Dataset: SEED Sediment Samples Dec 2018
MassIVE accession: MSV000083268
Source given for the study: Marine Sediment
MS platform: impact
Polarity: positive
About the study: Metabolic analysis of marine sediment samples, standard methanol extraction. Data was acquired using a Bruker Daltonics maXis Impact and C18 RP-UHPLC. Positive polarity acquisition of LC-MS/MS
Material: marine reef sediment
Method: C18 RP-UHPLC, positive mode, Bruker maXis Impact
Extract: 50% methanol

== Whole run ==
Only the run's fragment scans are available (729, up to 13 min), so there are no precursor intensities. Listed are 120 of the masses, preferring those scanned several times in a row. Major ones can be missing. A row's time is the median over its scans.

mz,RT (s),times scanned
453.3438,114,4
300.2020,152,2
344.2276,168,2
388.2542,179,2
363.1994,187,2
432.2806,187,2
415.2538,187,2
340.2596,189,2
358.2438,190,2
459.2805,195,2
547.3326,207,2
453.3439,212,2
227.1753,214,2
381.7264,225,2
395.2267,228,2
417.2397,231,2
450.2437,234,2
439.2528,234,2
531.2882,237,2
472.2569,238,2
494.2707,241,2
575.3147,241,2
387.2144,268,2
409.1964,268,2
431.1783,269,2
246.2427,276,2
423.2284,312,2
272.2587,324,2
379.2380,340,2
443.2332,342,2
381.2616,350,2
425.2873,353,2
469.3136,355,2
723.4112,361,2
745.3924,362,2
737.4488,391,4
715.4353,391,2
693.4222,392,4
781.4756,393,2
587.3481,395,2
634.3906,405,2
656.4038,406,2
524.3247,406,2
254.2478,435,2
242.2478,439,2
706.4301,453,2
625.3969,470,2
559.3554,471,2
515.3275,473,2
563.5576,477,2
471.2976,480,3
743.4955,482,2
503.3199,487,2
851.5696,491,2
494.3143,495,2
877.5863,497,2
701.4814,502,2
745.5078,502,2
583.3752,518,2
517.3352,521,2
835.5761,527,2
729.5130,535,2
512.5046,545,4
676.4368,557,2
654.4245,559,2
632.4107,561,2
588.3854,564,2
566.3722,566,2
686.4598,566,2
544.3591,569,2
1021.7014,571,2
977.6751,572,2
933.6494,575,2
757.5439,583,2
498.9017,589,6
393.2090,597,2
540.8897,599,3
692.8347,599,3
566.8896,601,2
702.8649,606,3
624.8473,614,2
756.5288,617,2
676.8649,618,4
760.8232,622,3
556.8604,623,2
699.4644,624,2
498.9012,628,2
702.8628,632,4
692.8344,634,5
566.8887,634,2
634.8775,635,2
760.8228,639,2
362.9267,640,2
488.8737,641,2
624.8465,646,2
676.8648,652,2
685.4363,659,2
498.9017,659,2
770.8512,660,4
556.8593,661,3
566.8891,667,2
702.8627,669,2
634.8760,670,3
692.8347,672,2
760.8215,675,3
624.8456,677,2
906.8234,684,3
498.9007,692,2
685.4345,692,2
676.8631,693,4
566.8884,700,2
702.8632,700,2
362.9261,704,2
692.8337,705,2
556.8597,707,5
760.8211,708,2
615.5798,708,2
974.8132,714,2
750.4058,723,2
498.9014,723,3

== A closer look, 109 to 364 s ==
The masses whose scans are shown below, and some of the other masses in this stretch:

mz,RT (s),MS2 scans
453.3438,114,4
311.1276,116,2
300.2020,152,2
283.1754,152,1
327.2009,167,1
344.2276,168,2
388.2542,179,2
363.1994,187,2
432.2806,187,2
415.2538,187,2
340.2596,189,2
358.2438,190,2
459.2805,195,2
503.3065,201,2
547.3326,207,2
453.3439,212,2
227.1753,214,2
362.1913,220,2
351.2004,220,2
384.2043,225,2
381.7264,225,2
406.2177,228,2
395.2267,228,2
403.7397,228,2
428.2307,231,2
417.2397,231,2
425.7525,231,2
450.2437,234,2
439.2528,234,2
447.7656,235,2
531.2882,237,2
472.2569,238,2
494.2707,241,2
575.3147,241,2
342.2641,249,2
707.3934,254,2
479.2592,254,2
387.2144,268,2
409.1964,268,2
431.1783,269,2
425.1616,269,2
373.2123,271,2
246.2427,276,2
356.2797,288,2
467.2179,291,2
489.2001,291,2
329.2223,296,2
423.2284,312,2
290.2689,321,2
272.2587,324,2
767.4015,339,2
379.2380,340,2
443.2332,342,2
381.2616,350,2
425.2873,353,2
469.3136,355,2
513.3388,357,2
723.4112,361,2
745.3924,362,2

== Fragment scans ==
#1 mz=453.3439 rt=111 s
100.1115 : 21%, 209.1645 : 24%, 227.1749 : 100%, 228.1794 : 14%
Composition C24H45N4O4+; not identified further. (p = 0.91).
Peak formulas, by exact mass:
- 227.1749 C12H23N2O2+
- 209.1645 C12H21N2O+
- 100.1115 C6H14N+

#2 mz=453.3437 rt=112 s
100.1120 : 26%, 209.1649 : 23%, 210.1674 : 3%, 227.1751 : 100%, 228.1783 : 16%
Composition C24H45N4O4+; not identified further. (p = 0.91).
Peak formulas, by exact mass:
- 227.1751 C12H23N2O2+
- 209.1649 C12H21N2O+
- 100.1120 C6H14N+

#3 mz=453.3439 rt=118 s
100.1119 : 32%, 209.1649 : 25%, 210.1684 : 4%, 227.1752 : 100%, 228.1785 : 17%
Composition C24H45N4O4+; not identified further. (p = 0.91).
Peak formulas, by exact mass:
- 227.1752 C12H23N2O2+
- 209.1649 C12H21N2O+
- 100.1119 C6H14N+

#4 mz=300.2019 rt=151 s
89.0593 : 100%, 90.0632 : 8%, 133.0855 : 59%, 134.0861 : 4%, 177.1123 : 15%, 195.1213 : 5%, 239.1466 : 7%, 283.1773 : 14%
[M+NH4]+ of C12H26O7: Hexaethylene glycol, OCCOCCOCCOCCOCCOCCO. (p = 0.94). Class: Organooxygen compounds.
Ranked candidates for C12H26O7 [M+NH4]+:
- 0.94 Hexaethylene glycol, OCCOCCOCCOCCOCCOCCO
- 0.06 not listed
Peak formulas, by exact mass:
- 133.0855 C6H13O3+ (*CCOCCOCCO)
- 89.0593 C4H9O2+ (*CCOCCO)

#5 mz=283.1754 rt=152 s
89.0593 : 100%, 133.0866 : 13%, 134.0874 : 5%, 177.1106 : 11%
Comes out with scan 4, and together they fit one molecule, C12H26O7, as [M+NH4]+ there and [M+H]+ here. Tentatively Hexaethylene glycol, OCCOCCOCCOCCOCCOCCO or a related isomer (C12H26O7, [M+H]+). (p = 0.62).
Ranked candidates for C12H26O7 [M+H]+:
- 0.48 Hexaethylene glycol, OCCOCCOCCOCCOCCOCCO
- 0.52 not listed
Peak formulas, by exact mass:
- 133.0866 C6H13O3+
- 89.0593 C4H9O2+

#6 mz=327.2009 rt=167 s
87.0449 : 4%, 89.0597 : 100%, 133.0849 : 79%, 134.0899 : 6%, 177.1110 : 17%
[M+H]+ of C14H30O8: heptaethylene glycol, OCCOCCOCCOCCOCCOCCOCCO. (p = 0.92). Class: Organooxygen compounds. A better scan would help confirm this.
Ranked candidates for C14H30O8 [M+H]+:
- 0.92 heptaethylene glycol, OCCOCCOCCOCCOCCOCCOCCO
- 0.08 not listed
Peak formulas, by exact mass:
- 177.1110 C8H17O4+ (*CCOCCOCCOCCO)
- 133.0849 C6H13O3+ (*CCOCCOCCO)
- 89.0597 C4H9O2+ (*CCOCCO)
- 87.0449 C4H7O2+

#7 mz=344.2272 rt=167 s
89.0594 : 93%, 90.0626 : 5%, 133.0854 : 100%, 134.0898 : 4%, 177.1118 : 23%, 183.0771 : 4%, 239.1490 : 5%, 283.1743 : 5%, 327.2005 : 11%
Appears at about the same time as scan 6, and together they fit one molecule, C14H30O8, as [M+H]+ there and [M+NH4]+ here. Tentative: heptaethylene glycol (C14H30O8, [M+NH4]+), OCCOCCOCCOCCOCCOCCOCCO, or a close isomer.
Peak formulas, by exact mass:
- 133.0854 C6H13O3+
- 89.0594 C4H9O2+

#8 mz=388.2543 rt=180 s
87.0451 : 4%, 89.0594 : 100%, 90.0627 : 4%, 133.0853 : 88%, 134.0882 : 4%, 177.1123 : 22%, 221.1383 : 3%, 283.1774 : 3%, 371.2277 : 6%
[M+NH4]+ of C16H34O9: Octaethylene glycol, OCCOCCOCCOCCOCCOCCOCCOCCO. (p = 0.91). Class: Organooxygen compounds.
Ranked candidates for C16H34O9 [M+NH4]+:
- 0.91 Octaethylene glycol, OCCOCCOCCOCCOCCOCCOCCOCCO
- 0.09 not listed
Peak formulas, by exact mass:
- 371.2277 C16H35O9+ loss of NH3
- 177.1123 C8H17O4+ (*CCOCCOCCOCCO)
- 133.0853 C6H13O3+ (*CCOCCOCCO)
- 89.0594 C4H9O2+ (*CCOCCO)

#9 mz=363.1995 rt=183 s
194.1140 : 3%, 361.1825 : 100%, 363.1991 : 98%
Ion formula probably C15H32NaO8+. Another ion of the same compound would help confirm this.

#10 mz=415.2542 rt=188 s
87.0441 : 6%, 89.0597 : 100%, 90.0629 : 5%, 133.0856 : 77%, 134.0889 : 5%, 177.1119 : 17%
Level 3: C18H38O10 | [M+H]+ | Nonaethylene glycol or isomer | OCCOCCOCCOCCOCCOCCOCCOCCOCCO.
Peak formulas, by exact mass:
- 177.1119 C8H17O4+
- 133.0856 C6H13O3+
- 89.0597 C4H9O2+
- 87.0441 C4H7O2+

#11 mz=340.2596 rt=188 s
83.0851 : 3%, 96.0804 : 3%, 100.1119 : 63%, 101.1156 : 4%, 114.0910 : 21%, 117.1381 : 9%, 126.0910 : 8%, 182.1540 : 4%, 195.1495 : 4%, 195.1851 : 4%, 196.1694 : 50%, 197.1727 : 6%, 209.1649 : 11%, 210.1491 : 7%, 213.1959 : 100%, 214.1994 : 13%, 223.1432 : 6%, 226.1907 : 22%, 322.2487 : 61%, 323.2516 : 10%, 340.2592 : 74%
Likely formula C18H33N3O3 ([M+H]+, ion C18H34N3O3+). (p = 0.89).
Ranked candidates for C18H33N3O3 [M+H]+:
- 0.17 O=C1CCCCCNC(=O)CCCCC(=O)NCCCCCCN1 (in silico)
- 0.12 O=C1CCCCCNC(=O)CCCCCNC(=O)CCCCCN1
- 0.71 not listed
Peak formulas, by exact mass:
- 340.2592 C18H34N3O3+ (precursor)
- 322.2487 C18H32N3O2+ loss of H2O
- 226.1907 C12H24N3O+
- 223.1432 C12H19N2O2+
- 213.1959 C12H25N2O+
- 210.1491 C12H20NO2+
- 209.1649 C12H21N2O+
- 196.1694 C12H22NO+
- 195.1851 C12H23N2+
- 182.1540 C11H20NO+
- 126.0910 C7H12NO+
- 117.1381 C6H17N2+
- 114.0910 C6H12NO+
- 100.1119 C6H14N+

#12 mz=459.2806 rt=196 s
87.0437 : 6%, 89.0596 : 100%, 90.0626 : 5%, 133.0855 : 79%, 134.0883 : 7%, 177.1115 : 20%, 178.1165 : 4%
[M+H]+ of C20H42O11. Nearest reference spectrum decaethylene glycol, OCCOCCOCCOCCOCCOCCOCCOCCOCCOCCO; the fit is partial, so an isomer is as likely. Belongs to Organic oxygen compounds / Organooxygen compounds.
Peak formulas, by exact mass:
- 177.1115 C8H17O4+
- 133.0855 C6H13O3+
- 89.0596 C4H9O2+
- 87.0437 C4H7O2+

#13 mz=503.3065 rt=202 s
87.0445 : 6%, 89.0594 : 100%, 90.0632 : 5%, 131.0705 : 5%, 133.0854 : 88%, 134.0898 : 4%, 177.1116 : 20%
undecaethylene glycol, C22H46O12, [M+H]+, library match (level 2). SMILES O(CCO)CCOCCOCCOCCOCCOCCOCCOCCOCCOCCO.
Peak formulas, by exact mass:
- 177.1116 C8H17O4+ (*CCOCCOCCOCCO)
- 133.0854 C6H13O3+ (*CCOCCOCCO)
- 131.0705 C6H11O3+
- 89.0594 C4H9O2+ (*CCOCCO)
- 87.0445 C4H7O2+

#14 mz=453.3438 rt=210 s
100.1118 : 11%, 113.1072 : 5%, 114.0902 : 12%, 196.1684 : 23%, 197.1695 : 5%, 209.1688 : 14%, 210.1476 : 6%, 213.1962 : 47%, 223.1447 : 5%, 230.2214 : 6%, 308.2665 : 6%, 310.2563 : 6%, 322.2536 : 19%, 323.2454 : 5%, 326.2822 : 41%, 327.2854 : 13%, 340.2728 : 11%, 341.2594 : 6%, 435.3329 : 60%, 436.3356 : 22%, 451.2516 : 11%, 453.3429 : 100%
Likely formula C24H44N4O4 ([M+H]+, ion C24H45N4O4+). (p = 0.95). Class: Lactams.
Ranked candidates for C24H44N4O4 [M+H]+:
- 0.09 O=C1CCCCCNC(=O)CCCCCNC(=O)CCCCC(=O)NCCCCCCN1 (in silico)
- 0.08 O=C1CCCCC(=O)NCCCCCCNC(=O)CCCCC(=O)NCCCCCCN1
- 0.06 O=C1CCCCCNC(=O)CCCCCNC(=O)CCCCCNC(=O)CCCCCN1
- 0.77 not listed
Peak formulas, by exact mass:
- 453.3429 C24H45N4O4+ (precursor)
- 435.3329 C24H43N4O3+ loss of H2O
- 341.2594 C22H33N2O+
- 322.2536 C23H32N+
- 230.2214 C12H28N3O+
- 223.1447 C12H19N2O2+
- 213.1962 C12H25N2O+
- 196.1684 C12H22NO+
- 113.1072 C6H13N2+
- 100.1118 C6H14N+

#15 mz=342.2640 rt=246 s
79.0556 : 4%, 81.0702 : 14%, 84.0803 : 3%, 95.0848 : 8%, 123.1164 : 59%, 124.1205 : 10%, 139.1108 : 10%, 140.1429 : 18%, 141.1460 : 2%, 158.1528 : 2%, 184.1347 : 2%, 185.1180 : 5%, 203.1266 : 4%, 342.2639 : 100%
Composition C19H36NO4+; not identified further. (p = 1.00). Class: Fatty Acyls.
Peak formulas, by exact mass:
- 342.2639 C19H36NO4+ (precursor)
- 203.1266 C10H19O4+
- 140.1429 C9H18N+
- 139.1108 C9H15O+
- 123.1164 C9H15+
- 95.0848 C7H11+
- 84.0803 C5H10N+
- 81.0702 C6H9+

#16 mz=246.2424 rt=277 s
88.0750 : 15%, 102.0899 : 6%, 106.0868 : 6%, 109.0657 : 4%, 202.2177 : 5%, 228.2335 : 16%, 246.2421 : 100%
Composition C14H32NO2+; not identified further. A better scan would help confirm this.

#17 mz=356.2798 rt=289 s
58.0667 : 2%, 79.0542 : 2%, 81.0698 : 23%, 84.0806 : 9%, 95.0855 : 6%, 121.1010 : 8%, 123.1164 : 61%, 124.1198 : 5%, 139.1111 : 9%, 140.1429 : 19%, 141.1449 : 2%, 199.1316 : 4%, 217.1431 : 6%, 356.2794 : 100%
Likely formula C20H37NO4 ([M+H]+, ion C20H38NO4+). (p = 0.97). Class: Fatty Acyls.
Ranked candidates for C20H37NO4 [M+H]+:
- 0.20 COC(=O)CCCCCCCCC(=O)OC1CC(C)(C)NC(C)(C)C1 (in silico)
- 0.80 not listed
Peak formulas, by exact mass:
- 356.2794 C20H38NO4+ (precursor)
- 217.1431 C11H21O4+
- 140.1429 C9H18N+
- 139.1111 C9H15O+
- 123.1164 C9H15+
- 121.1010 C9H13+
- 95.0855 C7H11+
- 84.0806 C5H10N+
- 81.0698 C6H9+

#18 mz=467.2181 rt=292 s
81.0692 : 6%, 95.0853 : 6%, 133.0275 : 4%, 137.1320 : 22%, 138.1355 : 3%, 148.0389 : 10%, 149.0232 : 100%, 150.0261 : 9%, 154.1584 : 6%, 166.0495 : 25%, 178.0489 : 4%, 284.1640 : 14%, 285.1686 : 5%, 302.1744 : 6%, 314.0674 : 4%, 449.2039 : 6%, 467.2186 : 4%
Likely formula C26H30N2O6 ([M+H]+, ion C26H31N2O6+). (p = 0.93).
Peak formulas, by exact mass:
- 467.2186 C26H31N2O6+ (precursor)
- 302.1744 C18H24NO3+
- 284.1640 C18H22NO2+
- 166.0495 C8H8NO3+
- 154.1584 C10H20N+
- 149.0232 C8H5O3+
- 148.0389 C8H6NO2+
- 137.1320 C10H17+
- 95.0853 C7H11+
- 81.0692 C6H9+

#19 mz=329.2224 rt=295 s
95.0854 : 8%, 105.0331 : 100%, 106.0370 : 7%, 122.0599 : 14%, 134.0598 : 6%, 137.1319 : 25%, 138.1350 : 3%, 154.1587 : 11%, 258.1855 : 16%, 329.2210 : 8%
Likely formula C20H28N2O2 ([M+H]+, ion C20H29N2O2+). (p = 0.98). Class: Benzene and substituted derivatives.
Ranked candidates for C20H28N2O2 [M+H]+:
- 0.17 C=CC(=O)NC1CC(C)(C)CC(C)(CNC(=O)c2ccccc2)C1 (in silico)
- 0.83 not listed
Peak formulas, by exact mass:
- 329.2210 C20H29N2O2+ (precursor)
- 258.1855 C17H24NO+ loss of C3H5NO
- 154.1587 C10H20N+
- 137.1319 C10H17+
- 134.0598 C8H8NO+
- 122.0599 C7H8NO+
- 105.0331 C7H5O+
- 95.0854 C7H11+

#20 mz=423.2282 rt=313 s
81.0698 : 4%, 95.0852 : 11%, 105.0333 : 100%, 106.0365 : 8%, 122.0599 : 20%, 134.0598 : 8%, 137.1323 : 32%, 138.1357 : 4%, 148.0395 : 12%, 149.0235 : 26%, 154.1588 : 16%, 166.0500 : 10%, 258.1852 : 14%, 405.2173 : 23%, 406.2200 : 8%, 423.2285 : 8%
Likely formula C25H30N2O4 ([M+H]+, ion C25H31N2O4+). (p = 0.98). Class: Benzene and substituted derivatives.
Peak formulas, by exact mass:
- 423.2285 C25H31N2O4+ (precursor)
- 405.2173 C25H29N2O3+ loss of H2O
- 258.1852 C17H24NO+
- 166.0500 C8H8NO3+
- 154.1588 C10H20N+
- 149.0235 C8H5O3+
- 148.0395 C8H6NO2+
- 137.1323 C10H17+
- 134.0598 C8H8NO+
- 122.0599 C7H8NO+
- 105.0333 C7H5O+
- 95.0852 C7H11+

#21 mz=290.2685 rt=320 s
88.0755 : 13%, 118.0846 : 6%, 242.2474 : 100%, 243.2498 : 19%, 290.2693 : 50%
Likely formula C16H35NO3 ([M+H]+, ion C16H36NO3+). (p = 0.81). Class: Organonitrogen compounds.
Ranked candidates for C16H35NO3 [M+H]+:
- 0.46 N,N-bis(2-hydroxyethyl)dodecan-1-amine oxide, CCCCCCCCCCCC[N+]([O-])(CCO)CCO
- 0.54 not listed
Peak formulas, by exact mass:
- 290.2693 C16H36NO3+ (precursor)
- 242.2474 C15H32NO+ loss of CH4O2
- 88.0755 C4H10NO+

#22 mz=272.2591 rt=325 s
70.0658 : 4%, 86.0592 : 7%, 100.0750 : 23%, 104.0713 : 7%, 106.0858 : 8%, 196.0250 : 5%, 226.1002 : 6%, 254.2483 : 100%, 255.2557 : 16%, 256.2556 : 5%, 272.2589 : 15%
Likely formula C16H33NO2 ([M+H]+, ion C16H34NO2+). (p = 0.79).
Ranked candidates for C16H33NO2 [M+H]+:
- 0.11 CCCCCCCCCCCCN1CCOC(O)C1 (in silico)
- 0.89 not listed
Peak formulas, by exact mass:
- 272.2589 C16H34NO2+ (precursor)
- 254.2483 C16H32NO+ loss of H2O
- 106.0858 C4H12NO2+
- 104.0713 C4H10NO2+
- 100.0750 C5H10NO+
- 86.0592 C4H8NO+
- 70.0658 C4H8N+

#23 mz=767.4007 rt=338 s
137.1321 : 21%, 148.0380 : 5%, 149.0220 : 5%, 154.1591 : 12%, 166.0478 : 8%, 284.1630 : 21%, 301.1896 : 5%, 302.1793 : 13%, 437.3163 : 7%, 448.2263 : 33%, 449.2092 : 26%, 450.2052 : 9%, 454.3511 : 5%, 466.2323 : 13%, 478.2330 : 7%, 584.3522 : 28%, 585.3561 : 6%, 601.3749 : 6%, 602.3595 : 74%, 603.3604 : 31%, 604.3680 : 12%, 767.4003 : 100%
Likely formula C44H54N4O8 ([M+H]+, ion C44H55N4O8+). (p = 0.78).
Peak formulas, by exact mass:
- 767.4003 C44H55N4O8+ (precursor)
- 604.3680 C43H46N3+
- 584.3522 C41H46NO2+
- 478.2330 C27H32N3O5+
- 466.2323 C26H32N3O5+
- 450.2052 C30H28NO3+
- 448.2263 C31H30NO2+
- 437.3163 C28H41N2O2+
- 301.1896 C18H25N2O2+
- 284.1630 C16H20N4O+•
- 154.1591 C10H20N+
- 137.1321 C10H17+

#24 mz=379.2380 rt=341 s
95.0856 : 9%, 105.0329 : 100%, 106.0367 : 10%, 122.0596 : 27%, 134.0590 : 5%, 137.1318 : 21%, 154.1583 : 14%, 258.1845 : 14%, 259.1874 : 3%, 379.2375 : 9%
Tentatively N-[(5-benzamido-1,3,3-trimethylcyclohexyl)methyl]benzamide, CC1(C)CC(NC(=O)c2ccccc2)CC(C)(CNC(=O)c2ccccc2)C1 (C24H30N2O2, [M+H]+). (p = 0.65). Class: Benzene and substituted derivatives.
Ranked candidates for C24H30N2O2 [M+H]+:
- 0.65 N-[(5-benzamido-1,3,3-trimethylcyclohexyl)methyl]benzamide, CC1(C)CC(NC(=O)c2ccccc2)CC(C)(CNC(=O)c2ccccc2)C1
- 0.04 N-[4-(2-benzamidopropan-2-yl)-1-methylcyclohexyl]benzamide, CC1(NC(=O)c2ccccc2)CCC(C(C)(C)NC(=O)c2ccccc2)CC1
- 0.31 not listed
Peak formulas, by exact mass:
- 379.2375 C24H31N2O2+ (precursor)
- 258.1845 C17H24NO+
- 154.1583 C10H20N+
- 137.1318 C10H17+
- 134.0590 C8H8NO+
- 122.0596 C7H8NO+
- 105.0329 C7H5O+
- 95.0856 C7H11+

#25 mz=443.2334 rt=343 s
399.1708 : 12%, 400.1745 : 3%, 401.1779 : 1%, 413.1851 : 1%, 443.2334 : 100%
Composition C28H31N2O3+; not identified further. (p = 1.00). Class: Benzopyrans.
Peak formulas, by exact mass:
- 443.2334 C28H31N2O3+ (precursor)
- 413.1851 C26H25N2O3+ loss of C2H6
- 399.1708 C25H23N2O3+ loss of C3H8

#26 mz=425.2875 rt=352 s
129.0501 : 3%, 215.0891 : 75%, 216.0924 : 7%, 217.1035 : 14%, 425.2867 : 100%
Likely formula C22H42O6 ([M+Na]+, ion C22H42NaO6+). (p = 0.74).
Peak formulas, by exact mass:
- 425.2867 C22H42NaO6+ (precursor)
- 217.1035 C8H18NaO5+
- 215.0891 C8H16NaO5+

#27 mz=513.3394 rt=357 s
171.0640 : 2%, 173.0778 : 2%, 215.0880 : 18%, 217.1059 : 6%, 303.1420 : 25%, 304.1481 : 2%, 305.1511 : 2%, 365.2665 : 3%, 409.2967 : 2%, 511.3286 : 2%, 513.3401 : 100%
Likely formula C26H50O8 ([M+Na]+, ion C26H50NaO8+). (p = 0.77).
Peak formulas, by exact mass:
- 513.3401 C26H50NaO8+ (precursor)
- 365.2665 C20H38NaO4+
- 303.1420 C12H24NaO7+
- 217.1059 C10H17O5+
- 215.0880 C8H16NaO5+
- 173.0778 C6H14NaO4+
- 171.0640 C8H11O4+

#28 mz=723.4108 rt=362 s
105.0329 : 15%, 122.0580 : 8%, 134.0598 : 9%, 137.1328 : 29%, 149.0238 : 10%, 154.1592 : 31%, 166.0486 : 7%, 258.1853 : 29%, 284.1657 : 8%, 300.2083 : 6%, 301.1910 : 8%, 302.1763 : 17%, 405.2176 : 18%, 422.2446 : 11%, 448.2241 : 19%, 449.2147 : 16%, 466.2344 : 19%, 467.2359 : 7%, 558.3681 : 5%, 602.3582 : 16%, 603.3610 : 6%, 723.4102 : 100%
Likely formula C43H54N4O6 ([M+H]+, ion C43H55N4O6+). (p = 0.80).
Peak formulas, by exact mass:
- 723.4102 C43H55N4O6+ (precursor)
- 602.3582 C36H48N3O5+
- 558.3681 C35H48N3O3+
- 405.2176 C25H29N2O3+
- 302.1763 C21H22N2+•
- 301.1910 C18H25N2O2+
- 300.2083 C20H28O2+•
- 258.1853 C17H24NO+
- 166.0486 C6H6N4O2+•
- 154.1592 C10H20N+
- 149.0238 C8H5O3+
- 137.1328 C10H17+
- 134.0598 C8H8NO+
- 105.0329 C7H5O+

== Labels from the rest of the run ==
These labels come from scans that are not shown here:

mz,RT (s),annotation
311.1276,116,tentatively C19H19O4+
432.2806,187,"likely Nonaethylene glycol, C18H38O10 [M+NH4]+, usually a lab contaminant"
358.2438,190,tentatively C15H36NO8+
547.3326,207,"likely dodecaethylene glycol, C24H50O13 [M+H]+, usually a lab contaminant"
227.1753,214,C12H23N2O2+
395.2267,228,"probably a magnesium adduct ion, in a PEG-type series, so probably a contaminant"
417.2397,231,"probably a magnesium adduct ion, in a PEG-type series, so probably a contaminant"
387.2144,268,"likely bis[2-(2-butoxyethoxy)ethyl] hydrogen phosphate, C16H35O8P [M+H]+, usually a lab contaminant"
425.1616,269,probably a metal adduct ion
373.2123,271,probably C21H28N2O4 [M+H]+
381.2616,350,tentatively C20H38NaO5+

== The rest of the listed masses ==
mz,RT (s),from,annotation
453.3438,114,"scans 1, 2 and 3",C24H45N4O4+
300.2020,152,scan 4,"Hexaethylene glycol, C12H26O7 [M+NH4]+, usually a lab contaminant"
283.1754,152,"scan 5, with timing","probably [M+H]+ of the molecule that gives 300.2020 (Hexaethylene glycol), usually a lab contaminant"
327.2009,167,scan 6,"likely heptaethylene glycol, C14H30O8 [M+H]+, usually a lab contaminant"
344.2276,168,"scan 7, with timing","probably [M+NH4]+ of the molecule that gives 327.2009 (likely heptaethylene glycol), usually a lab contaminant"
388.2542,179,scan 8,"Octaethylene glycol, C16H34O9 [M+NH4]+, usually a lab contaminant"
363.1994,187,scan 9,tentatively C15H32NaO8+
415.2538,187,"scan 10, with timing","probably [M+H]+ of the molecule that gives 432.2806 (likely Nonaethylene glycol), usually a lab contaminant"
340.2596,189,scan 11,probably C18H33N3O3 [M+H]+
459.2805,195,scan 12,"tentatively decaethylene glycol or an isomer, C20H42O11 [M+H]+, usually a lab contaminant"
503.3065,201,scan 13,"putatively undecaethylene glycol, C22H46O12 [M+H]+, usually a lab contaminant"
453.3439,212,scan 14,probably C24H44N4O4 [M+H]+
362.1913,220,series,"probably a PEG-type polymer or detergent, in a series 44.026 Da apart in neutral mass"
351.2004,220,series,"probably a PEG-type polymer or detergent, in a series 44.026 Da apart in neutral mass"
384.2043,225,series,"probably a PEG-type polymer or detergent, in a series 44.026 Da apart in neutral mass"
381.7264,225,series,"probably a PEG-type polymer or detergent, in a series 44.026 Da apart in neutral mass"
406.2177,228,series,"probably a PEG-type polymer or detergent, in a series 44.026 Da apart in neutral mass"
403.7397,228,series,"probably a PEG-type polymer or detergent, in a series 44.026 Da apart in neutral mass"
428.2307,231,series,"probably a PEG-type polymer or detergent, in a series 44.026 Da apart in neutral mass"
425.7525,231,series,"probably a PEG-type polymer or detergent, in a series 44.026 Da apart in neutral mass"
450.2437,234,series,"probably a PEG-type polymer or detergent, in a series 44.026 Da apart in neutral mass"
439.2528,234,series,"probably a PEG-type polymer or detergent, in a series 44.026 Da apart in neutral mass"
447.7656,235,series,"probably a PEG-type polymer or detergent, in a series 44.026 Da apart in neutral mass"
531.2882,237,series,"probably a PEG-type polymer or detergent, in a series 44.026 Da apart in neutral mass"
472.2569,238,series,"probably a PEG-type polymer or detergent, in a series 44.026 Da apart in neutral mass"
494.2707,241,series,"probably a PEG-type polymer or detergent, in a series 44.026 Da apart in neutral mass"
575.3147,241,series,"probably a PEG-type polymer or detergent, in a series 44.026 Da apart in neutral mass"
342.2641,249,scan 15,C19H36NO4+
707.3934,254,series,"probably a PEG-type polymer or detergent, in a series 44.026 Da apart in neutral mass"
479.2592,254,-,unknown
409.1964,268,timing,"probably [M+Na]+ of the molecule that gives 387.2144 (C16H35O8P), usually a lab contaminant"
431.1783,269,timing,"probably [M+2Na-H]+ of the molecule that gives 387.2144 (C16H35O8P), usually a lab contaminant"
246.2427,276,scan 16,probably C14H32NO2+
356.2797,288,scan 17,probably C20H37NO4 [M+H]+
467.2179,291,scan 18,probably C26H30N2O6 [M+H]+
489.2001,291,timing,probably [M+Na]+ of the molecule that gives 467.2179 (C26H30N2O6)
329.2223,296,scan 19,probably C20H28N2O2 [M+H]+
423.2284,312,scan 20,probably C25H30N2O4 [M+H]+
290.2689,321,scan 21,probably C16H35NO3 [M+H]+
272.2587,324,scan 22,probably C16H33NO2 [M+H]+
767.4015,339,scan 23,probably C44H54N4O8 [M+H]+
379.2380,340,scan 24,"tentatively N-[(5-benzamido-1,3,3-trimethylcyclohexyl)methyl]benzamide, C24H30N2O2 [M+H]+, usually a lab contaminant"
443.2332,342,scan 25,C28H31N2O3+
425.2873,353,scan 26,probably C22H42O6 [M+Na]+
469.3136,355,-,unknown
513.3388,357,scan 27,probably C26H50O8 [M+Na]+
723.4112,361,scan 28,probably C43H54N4O6 [M+H]+
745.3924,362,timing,probably [M+Na]+ of the molecule that gives 723.4112 (C43H54N4O6)

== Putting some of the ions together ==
- At 152 s, 2 masses probably come from one molecule, Hexaethylene glycol (C12H26O7), usually a lab contaminant: 300.2020 [M+NH4]+ and 283.1754 [M+H]+.
- At 167 s, 2 masses probably come from one molecule, likely heptaethylene glycol (C14H30O8), usually a lab contaminant: 327.2009 [M+H]+ and 344.2276 [M+NH4]+.
- At 187 s, 2 masses probably come from one molecule, likely Nonaethylene glycol (C18H38O10), usually a lab contaminant: 432.2806 [M+NH4]+ and 415.2538 [M+H]+.
- At 268 s, 3 masses probably come from one molecule, likely bis[2-(2-butoxyethoxy)ethyl] hydrogen phosphate (C16H35O8P), usually a lab contaminant: 387.2144 [M+H]+, 409.1964 [M+Na]+ and 431.1783 [M+2Na-H]+.
- At 291 s, 2 masses probably come from one molecule, C26H30N2O6: 467.2179 [M+H]+ and 489.2001 [M+Na]+.
- At 361 s, 2 masses probably come from one molecule, C43H54N4O6: 723.4112 [M+H]+ and 745.3924 [M+Na]+.